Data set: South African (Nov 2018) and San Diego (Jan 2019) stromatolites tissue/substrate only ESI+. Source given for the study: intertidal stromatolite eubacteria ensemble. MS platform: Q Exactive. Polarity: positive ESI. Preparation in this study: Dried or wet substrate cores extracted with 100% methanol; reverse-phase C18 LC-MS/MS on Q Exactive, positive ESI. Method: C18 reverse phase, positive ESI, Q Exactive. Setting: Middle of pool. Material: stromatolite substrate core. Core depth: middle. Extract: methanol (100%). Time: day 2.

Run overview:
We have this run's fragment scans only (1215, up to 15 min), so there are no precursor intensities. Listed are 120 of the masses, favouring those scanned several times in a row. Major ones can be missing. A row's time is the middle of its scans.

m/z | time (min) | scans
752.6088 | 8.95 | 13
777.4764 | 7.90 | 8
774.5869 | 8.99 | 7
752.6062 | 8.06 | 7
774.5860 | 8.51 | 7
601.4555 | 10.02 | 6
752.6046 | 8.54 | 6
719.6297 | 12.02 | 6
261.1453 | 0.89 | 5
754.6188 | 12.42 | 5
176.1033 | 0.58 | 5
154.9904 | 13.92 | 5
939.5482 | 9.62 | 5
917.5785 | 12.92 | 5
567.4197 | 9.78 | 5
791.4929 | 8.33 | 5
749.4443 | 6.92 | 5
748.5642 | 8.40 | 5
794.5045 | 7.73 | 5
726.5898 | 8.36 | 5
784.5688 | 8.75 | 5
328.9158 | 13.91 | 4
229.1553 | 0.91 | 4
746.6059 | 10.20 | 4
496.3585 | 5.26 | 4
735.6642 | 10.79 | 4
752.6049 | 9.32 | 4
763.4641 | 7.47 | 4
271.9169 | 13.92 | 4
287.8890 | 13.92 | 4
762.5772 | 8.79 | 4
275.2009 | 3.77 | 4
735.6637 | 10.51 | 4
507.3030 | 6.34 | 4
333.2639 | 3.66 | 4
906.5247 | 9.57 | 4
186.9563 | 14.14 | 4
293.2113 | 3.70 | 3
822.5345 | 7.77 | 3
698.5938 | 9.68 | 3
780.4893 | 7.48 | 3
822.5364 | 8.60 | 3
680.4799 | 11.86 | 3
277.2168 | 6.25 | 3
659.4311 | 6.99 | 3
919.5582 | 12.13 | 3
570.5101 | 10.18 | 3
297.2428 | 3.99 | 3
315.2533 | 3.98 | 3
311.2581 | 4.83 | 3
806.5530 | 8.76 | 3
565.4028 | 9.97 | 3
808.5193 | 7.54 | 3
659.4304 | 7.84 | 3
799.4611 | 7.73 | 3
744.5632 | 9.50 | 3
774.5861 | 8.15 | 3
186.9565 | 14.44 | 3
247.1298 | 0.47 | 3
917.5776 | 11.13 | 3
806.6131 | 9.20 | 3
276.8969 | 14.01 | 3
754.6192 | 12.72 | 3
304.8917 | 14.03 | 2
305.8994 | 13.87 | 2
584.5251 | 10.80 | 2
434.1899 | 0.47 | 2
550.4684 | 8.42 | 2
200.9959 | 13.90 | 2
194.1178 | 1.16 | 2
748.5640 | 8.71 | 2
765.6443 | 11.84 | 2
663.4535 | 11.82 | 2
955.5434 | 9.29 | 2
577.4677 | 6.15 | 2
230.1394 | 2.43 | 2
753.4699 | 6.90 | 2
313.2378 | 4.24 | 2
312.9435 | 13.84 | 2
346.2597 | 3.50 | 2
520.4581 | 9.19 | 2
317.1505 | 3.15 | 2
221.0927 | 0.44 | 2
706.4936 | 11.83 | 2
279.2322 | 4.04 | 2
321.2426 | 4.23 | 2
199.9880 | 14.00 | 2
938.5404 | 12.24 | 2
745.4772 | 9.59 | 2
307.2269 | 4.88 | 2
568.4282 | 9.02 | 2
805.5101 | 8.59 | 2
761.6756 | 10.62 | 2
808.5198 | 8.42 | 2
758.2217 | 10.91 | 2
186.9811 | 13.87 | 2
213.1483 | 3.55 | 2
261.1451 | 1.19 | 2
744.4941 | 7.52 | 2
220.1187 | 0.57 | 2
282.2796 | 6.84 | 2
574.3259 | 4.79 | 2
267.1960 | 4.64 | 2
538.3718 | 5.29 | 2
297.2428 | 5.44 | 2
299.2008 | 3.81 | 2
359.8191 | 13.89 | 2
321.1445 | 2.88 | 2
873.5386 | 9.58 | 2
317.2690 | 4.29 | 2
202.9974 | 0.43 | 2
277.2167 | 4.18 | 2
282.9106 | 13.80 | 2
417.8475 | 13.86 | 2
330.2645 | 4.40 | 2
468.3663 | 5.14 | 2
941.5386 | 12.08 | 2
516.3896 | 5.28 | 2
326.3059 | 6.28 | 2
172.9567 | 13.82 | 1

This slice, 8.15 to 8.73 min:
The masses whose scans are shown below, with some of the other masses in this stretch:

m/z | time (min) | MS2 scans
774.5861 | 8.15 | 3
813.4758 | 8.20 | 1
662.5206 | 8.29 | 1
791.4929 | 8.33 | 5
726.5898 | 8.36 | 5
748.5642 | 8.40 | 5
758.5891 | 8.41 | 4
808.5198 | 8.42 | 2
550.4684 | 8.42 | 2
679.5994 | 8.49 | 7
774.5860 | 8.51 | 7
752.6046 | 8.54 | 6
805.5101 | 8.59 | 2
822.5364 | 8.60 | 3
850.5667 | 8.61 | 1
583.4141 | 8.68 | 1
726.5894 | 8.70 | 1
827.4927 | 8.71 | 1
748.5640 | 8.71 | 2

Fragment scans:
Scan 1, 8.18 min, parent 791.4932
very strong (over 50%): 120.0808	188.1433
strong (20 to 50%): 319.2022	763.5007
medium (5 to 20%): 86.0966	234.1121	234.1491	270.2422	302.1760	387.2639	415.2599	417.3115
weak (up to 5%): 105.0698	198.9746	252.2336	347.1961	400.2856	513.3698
Tentative composition C45H67N4O8+.
Peak assignments: 763.5007: C44H67N4O7+; 513.3698: C31H49N2O4+; 417.3115: C25H41N2O3+; 415.2599: C24H35N2O4+; 400.2856: C25H38NO3+; 387.2639: C23H35N2O3+; 319.2022: C18H27N2O3+; 302.1760: C18H24NO3+; 270.2422: C16H32NO2+; 234.1491: C14H20NO2+; 234.1121: C13H16NO3+; 188.1433: C13H18N+; 120.0808: C8H10N+; 86.0966: C5H12N+

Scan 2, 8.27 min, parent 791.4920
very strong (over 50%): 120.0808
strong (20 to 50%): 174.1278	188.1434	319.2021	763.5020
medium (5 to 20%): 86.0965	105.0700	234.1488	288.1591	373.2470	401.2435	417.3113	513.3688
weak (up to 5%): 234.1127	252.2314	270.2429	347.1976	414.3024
Small ions: 174.1278 C12H16N+, 120.0808 C8H10N+, 105.0700 C8H9+, 86.0965 C5H12N+. No formula scored well. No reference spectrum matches.

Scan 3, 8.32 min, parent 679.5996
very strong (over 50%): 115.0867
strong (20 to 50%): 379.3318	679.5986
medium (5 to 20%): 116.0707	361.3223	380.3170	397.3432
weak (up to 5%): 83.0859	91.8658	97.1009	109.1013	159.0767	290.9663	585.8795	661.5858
Ion C41H79N2O5+, likely [M+H]+ of C41H78N2O5; structure open. Likely class: Carboxylic acids and derivatives.
Peak assignments: 679.5986: precursor; 397.3432: C23H45N2O3+; 380.3170: C23H42NO3+; 379.3318: C23H43N2O2+; 361.3223: C23H41N2O+; 116.0707: C5H10NO2+; 115.0867: C5H11N2O+; 83.0859: C6H11+
Structure candidates for C41H78N2O5 [M+H]+, most likely first: 0.10 CCCCCCCCC=CCCCCCCCC(=O)OC(CCCCCCCCCCCCCCC)CC(=O)NC(CCCN)C(=O)O (in silico); 0.10 CCCCCCCCC=CCCCCCCCC(=O)OC(CCCCCCCCC)CCCCCCCC(=O)NC(CCCN)C(=O)O; 0.80 other

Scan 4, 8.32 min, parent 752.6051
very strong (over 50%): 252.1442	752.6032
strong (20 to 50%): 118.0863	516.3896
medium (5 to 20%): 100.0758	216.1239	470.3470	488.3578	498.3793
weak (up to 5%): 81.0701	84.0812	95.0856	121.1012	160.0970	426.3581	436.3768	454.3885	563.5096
Candidate ion formulas, none certain: C44H82NO8+, score 0.86. If right, neutral C44H81NO8, [M+H]+. If C44H82NO8+: fragment formulas: 516.3896 C28H54NO7+, 498.3793 C28H52NO6+, 488.3578 C26H50NO7+, 470.3470 C26H48NO6+, 454.3885 C27H52NO4+, 252.1442 C10H22NO6+, 216.1239 C10H18NO4+, 118.0863 C5H12NO2+, 100.0758 C5H10NO+. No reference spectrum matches.

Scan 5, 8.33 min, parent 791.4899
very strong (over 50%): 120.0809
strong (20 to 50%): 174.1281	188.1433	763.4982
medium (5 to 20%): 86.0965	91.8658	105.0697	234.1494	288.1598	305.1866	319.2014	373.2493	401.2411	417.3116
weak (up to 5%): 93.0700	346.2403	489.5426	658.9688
Small ions: 174.1281 C12H16N+, 120.0809 C8H10N+, 105.0697 C8H9+, 86.0965 C5H12N+. No formula scored well. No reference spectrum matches.

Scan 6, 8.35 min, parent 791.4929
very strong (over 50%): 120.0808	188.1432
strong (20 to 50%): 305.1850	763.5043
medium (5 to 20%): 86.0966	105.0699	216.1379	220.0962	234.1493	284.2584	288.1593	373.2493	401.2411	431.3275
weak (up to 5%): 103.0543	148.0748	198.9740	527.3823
Tentative composition C45H67N4O8+.
Peak assignments: 431.3275: C26H43N2O3+; 373.2493: C22H33N2O3+; 288.1593: C17H22NO3+; 284.2584: C17H34NO2+; 234.1493: C14H20NO2+; 220.0962: C12H14NO3+; 216.1379: C14H18NO+; 188.1432: C13H18N+; 120.0808: C8H10N+; 105.0699: C8H9+; 103.0543: C8H7+; 86.0966: C5H12N+

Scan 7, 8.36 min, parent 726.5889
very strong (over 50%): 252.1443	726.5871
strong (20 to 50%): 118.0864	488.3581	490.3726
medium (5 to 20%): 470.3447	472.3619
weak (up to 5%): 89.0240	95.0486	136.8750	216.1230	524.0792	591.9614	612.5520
Ion C42H80NO8+; neutral C42H79NO8, RDBE 4; structure open.
Peak assignments: 726.5871: precursor; 490.3726: C26H52NO7+; 488.3581: C26H50NO7+; 472.3619: C26H50NO6+; 252.1443: C10H22NO6+; 216.1230: C10H18NO4+; 118.0864: C5H12NO2+; 95.0486: C6H7O+

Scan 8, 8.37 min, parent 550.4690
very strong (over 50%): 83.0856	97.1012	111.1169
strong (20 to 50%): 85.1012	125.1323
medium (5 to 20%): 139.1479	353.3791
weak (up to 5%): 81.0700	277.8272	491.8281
Ion C30H64NO7+, likely [M+NH4]+ of C30H60O7; structure open.
Peak assignments: 353.3791: C24H49O+; 139.1479: C10H19+; 125.1323: C9H17+; 111.1169: C8H15+; 97.1012: C7H13+; 85.1012: C6H13+; 83.0856: C6H11+; 81.0700: C6H9+

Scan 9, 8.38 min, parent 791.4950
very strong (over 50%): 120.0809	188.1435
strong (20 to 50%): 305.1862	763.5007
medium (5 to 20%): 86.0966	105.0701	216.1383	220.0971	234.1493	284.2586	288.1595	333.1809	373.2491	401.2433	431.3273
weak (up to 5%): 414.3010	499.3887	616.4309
Tentative composition C45H67N4O8+.
Peak assignments: 763.5007: C44H67N4O7+; 431.3273: C26H43N2O3+; 414.3010: C26H40NO3+; 401.2433: C23H33N2O4+; 373.2491: C22H33N2O3+; 333.1809: C18H25N2O4+; 305.1862: C17H25N2O3+; 288.1595: C17H22NO3+; 284.2586: C17H34NO2+; 234.1493: C14H20NO2+; 220.0971: C12H14NO3+; 216.1383: C14H18NO+; 188.1435: C13H18N+; 120.0809: C8H10N+; 105.0701: C8H9+; 86.0966: C5H12N+

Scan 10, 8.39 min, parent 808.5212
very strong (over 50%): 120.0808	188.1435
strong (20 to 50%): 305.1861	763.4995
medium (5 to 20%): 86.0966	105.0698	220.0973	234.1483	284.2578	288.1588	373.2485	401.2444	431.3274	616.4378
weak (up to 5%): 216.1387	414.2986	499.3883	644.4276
Tentative composition C45H70N5O8+.
Peak assignments: 763.4995: C44H67N4O7+; 644.4276: C36H58N3O7+; 616.4378: C40H58NO4+; 431.3274: C26H43N2O3+; 401.2444: C23H33N2O4+; 373.2485: C22H33N2O3+; 305.1861: C17H25N2O3+; 288.1588: C17H22NO3+; 284.2578: C17H34NO2+; 234.1483: C14H20NO2+; 220.0973: C12H14NO3+; 216.1387: C14H18NO+; 188.1435: C13H18N+; 120.0808: C8H10N+; 105.0698: C8H9+; 86.0966: C5H12N+

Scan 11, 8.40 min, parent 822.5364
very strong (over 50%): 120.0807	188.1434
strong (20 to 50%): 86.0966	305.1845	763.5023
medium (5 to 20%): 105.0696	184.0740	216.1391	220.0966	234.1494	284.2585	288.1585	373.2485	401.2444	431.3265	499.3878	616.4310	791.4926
Small ions: 120.0807 C8H10N+, 105.0696 C8H9+, 86.0966 C5H12N+. No formula scored well. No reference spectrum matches.

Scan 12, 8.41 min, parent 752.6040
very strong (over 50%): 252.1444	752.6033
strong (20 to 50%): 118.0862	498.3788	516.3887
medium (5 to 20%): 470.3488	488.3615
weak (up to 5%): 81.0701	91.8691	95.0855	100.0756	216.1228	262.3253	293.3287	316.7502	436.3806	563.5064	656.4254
Small ions: 118.0862 C5H12NO2+, 100.0756 C5H10NO+. No formula scored well. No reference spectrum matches.

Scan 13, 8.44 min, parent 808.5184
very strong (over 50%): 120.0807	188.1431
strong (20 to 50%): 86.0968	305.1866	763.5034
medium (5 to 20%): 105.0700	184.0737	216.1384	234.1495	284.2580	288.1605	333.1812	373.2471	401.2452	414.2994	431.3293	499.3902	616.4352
Tentative composition C45H70N5O8+.
Peak assignments: 763.5034: C44H67N4O7+; 616.4352: C40H58NO4+; 499.3902: C31H51N2O3+; 431.3293: C29H41N3+•; 401.2452: C23H33N2O4+; 333.1812: C18H25N2O4+; 305.1866: C17H25N2O3+; 288.1605: C17H22NO3+; 284.2580: C17H34NO2+; 234.1495: C14H20NO2+; 216.1384: C14H18NO+; 188.1431: C13H18N+; 120.0807: C8H10N+; 105.0700: C8H9+; 86.0968: C5H12N+

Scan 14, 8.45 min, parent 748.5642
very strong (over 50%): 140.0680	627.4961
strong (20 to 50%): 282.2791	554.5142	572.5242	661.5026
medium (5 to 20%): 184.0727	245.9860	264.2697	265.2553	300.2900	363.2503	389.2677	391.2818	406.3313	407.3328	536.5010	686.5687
No formula scored well. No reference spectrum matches.

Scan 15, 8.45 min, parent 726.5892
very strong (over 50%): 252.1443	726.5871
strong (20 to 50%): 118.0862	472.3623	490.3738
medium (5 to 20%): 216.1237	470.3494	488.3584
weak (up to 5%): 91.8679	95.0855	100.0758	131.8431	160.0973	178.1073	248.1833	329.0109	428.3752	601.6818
Candidate ion formulas, none certain: C42H80NO8+, score 0.86. If right, neutral C42H79NO8, [M+H]+. If C42H80NO8+: peaks explained: 490.3738 C26H52NO7+, 488.3584 C26H50NO7+, 472.3623 C26H50NO6+, 470.3494 C26H48NO6+, 428.3752 C25H50NO4+, 252.1443 C10H22NO6+, 216.1237 C10H18NO4+, 160.0973 C7H14NO3+, 118.0862 C5H12NO2+, 100.0758 C5H10NO+. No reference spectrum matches.

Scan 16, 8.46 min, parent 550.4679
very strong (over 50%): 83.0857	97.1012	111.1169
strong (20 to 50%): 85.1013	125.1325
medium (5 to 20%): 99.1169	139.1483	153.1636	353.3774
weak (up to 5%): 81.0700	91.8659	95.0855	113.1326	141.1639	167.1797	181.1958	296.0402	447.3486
Ion C30H64NO7+, likely [M+NH4]+ of C30H60O7; structure open.
Peak assignments: 353.3774: C24H49O+; 153.1636: C11H21+; 139.1483: C10H19+; 125.1325: C9H17+; 111.1169: C8H15+; 99.1169: C7H15+; 97.1012: C7H13+; 85.1013: C6H13+; 83.0857: C6H11+; 81.0700: C6H9+

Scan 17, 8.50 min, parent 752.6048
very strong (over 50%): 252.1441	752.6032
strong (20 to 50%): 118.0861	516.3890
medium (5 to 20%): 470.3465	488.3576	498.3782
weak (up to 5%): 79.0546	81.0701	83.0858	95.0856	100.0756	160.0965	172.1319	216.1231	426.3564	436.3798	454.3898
Candidate ion formulas, none certain: C44H82NO8+, score 0.89. If right, neutral C44H81NO8, [M+H]+. If C44H82NO8+: peaks explained: 516.3890 C28H54NO7+, 498.3782 C28H52NO6+, 488.3576 C26H50NO7+, 470.3465 C26H48NO6+, 454.3898 C27H52NO4+, 252.1441 C10H22NO6+, 216.1231 C10H18NO4+, 160.0965 C7H14NO3+, 118.0861 C5H12NO2+, 100.0756 C5H10NO+, 81.0701 C6H9+. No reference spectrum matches.

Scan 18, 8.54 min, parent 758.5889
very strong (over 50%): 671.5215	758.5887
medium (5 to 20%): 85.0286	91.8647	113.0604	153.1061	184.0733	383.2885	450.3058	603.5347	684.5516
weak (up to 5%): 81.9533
Small ions: 113.0604 C6H9O2+, 85.0286 C4H5O2+. No formula scored well. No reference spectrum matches.

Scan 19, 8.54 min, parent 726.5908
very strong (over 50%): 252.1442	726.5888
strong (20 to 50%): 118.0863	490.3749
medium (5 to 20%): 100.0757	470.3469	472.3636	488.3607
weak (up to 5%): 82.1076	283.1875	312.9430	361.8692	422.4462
Small ions: 118.0863 C5H12NO2+, 100.0757 C5H10NO+. No formula scored well. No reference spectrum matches.

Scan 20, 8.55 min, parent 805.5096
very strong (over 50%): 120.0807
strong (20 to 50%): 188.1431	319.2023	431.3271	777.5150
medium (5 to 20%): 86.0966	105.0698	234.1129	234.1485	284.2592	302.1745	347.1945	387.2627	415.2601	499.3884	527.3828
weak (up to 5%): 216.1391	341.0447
Tentative composition C46H69N4O8+.
Peak assignments: 777.5150: C45H69N4O7+; 499.3884: C31H51N2O3+; 431.3271: C26H43N2O3+; 415.2601: C24H35N2O4+; 319.2023: C18H27N2O3+; 302.1745: C18H24NO3+; 284.2592: C17H34NO2+; 234.1485: C14H20NO2+; 234.1129: C13H16NO3+; 216.1391: C14H18NO+; 188.1431: C13H18N+; 120.0807: C8H10N+; 105.0698: C8H9+; 86.0966: C5H12N+

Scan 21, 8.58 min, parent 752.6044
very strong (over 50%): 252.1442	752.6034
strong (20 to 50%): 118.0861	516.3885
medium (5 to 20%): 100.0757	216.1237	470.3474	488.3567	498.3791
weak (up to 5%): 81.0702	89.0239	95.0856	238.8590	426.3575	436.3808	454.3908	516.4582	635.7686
Candidate ion formulas, none certain: C44H82NO8+, score 0.86. If right, neutral C44H81NO8, [M+H]+. If C44H82NO8+: fragment formulas: 516.3885 C28H54NO7+, 498.3791 C28H52NO6+, 470.3474 C26H48NO6+, 426.3575 C25H48NO4+, 252.1442 C10H22NO6+, 216.1237 C10H18NO4+, 118.0861 C5H12NO2+, 100.0757 C5H10NO+, 81.0702 C6H9+. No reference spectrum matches.

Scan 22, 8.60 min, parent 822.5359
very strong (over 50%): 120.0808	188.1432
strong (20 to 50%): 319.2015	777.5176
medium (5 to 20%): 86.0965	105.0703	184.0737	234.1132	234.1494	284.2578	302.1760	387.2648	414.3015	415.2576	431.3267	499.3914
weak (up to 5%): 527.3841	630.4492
Small ions: 120.0808 C8H10N+, 105.0703 C8H9+, 86.0965 C5H12N+. No formula scored well. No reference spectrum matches.

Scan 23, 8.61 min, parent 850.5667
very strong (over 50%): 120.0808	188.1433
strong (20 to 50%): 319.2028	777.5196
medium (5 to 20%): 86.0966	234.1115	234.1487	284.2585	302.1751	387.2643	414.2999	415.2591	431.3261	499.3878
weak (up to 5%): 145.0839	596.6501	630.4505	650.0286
Small ions: 120.0808 C8H10N+, 86.0966 C5H12N+. No formula scored well. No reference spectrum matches.

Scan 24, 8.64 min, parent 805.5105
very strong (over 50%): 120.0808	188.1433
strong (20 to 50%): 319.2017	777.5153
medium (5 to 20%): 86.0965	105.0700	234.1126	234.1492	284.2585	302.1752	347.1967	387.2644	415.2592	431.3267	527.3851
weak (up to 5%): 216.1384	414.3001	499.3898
Tentative composition C46H69N4O8+.
Peak assignments: 777.5153: C45H69N4O7+; 527.3851: C32H51N2O4+; 499.3898: C31H51N2O3+; 431.3267: C26H43N2O3+; 415.2592: C24H35N2O4+; 414.3001: C26H40NO3+; 387.2644: C23H35N2O3+; 347.1967: C19H27N2O4+; 319.2017: C18H27N2O3+; 302.1752: C18H24NO3+; 284.2585: C17H34NO2+; 234.1492: C14H20NO2+; 234.1126: C13H16NO3+; 188.1433: C13H18N+; 120.0808: C8H10N+; 105.0700: C8H9+; 86.0965: C5H12N+

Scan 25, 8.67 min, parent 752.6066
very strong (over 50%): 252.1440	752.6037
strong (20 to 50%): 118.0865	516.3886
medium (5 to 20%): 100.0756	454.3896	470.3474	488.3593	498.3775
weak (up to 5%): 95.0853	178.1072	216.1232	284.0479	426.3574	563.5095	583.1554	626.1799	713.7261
Small ions: 118.0865 C5H12NO2+, 100.0756 C5H10NO+. Candidate ion formulas, none certain: C44H82NO8+, score 0.27. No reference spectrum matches.

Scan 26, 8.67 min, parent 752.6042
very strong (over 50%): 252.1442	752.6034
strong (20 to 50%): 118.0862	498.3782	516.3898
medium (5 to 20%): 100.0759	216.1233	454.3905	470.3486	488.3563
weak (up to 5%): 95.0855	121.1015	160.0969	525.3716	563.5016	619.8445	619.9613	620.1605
Candidate ion formulas, none certain: C44H82NO8+, score 0.89. If right, neutral C44H81NO8, [M+H]+. If C44H82NO8+: fragments: 516.3898 C28H54NO7+, 498.3782 C28H52NO6+, 470.3486 C26H48NO6+, 454.3905 C27H52NO4+, 252.1442 C10H22NO6+, 216.1233 C10H18NO4+, 160.0969 C7H14NO3+, 121.1015 C9H13+, 118.0862 C5H12NO2+, 100.0759 C5H10NO+. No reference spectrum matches.

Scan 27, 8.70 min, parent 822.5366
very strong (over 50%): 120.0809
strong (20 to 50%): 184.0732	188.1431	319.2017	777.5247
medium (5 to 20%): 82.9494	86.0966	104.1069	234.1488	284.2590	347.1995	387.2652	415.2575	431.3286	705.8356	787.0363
Small ions: 120.0809 C8H10N+, 104.1069 C5H14NO+, 86.0966 C5H12N+. No formula scored well. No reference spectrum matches.

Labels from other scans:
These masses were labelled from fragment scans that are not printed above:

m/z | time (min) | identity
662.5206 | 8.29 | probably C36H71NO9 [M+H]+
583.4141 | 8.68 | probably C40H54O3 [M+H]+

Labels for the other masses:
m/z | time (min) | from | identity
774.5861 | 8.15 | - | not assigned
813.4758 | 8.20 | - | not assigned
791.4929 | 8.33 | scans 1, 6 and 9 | tentatively C45H67N4O8+
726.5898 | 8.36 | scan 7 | C42H80NO8+
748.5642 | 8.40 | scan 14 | not assigned
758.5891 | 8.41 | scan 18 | not assigned
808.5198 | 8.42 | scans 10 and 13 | tentatively C45H70N5O8+
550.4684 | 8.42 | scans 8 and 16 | probably C30H60O7 [M+NH4]+
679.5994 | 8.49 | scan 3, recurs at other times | probably C41H78N2O5 [M+H]+ (perhaps background, or a peak's tail)
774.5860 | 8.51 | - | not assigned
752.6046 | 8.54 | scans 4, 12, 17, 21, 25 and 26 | not assigned
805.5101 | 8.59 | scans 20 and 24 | tentatively C46H69N4O8+
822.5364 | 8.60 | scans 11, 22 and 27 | not assigned
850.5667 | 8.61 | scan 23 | not assigned
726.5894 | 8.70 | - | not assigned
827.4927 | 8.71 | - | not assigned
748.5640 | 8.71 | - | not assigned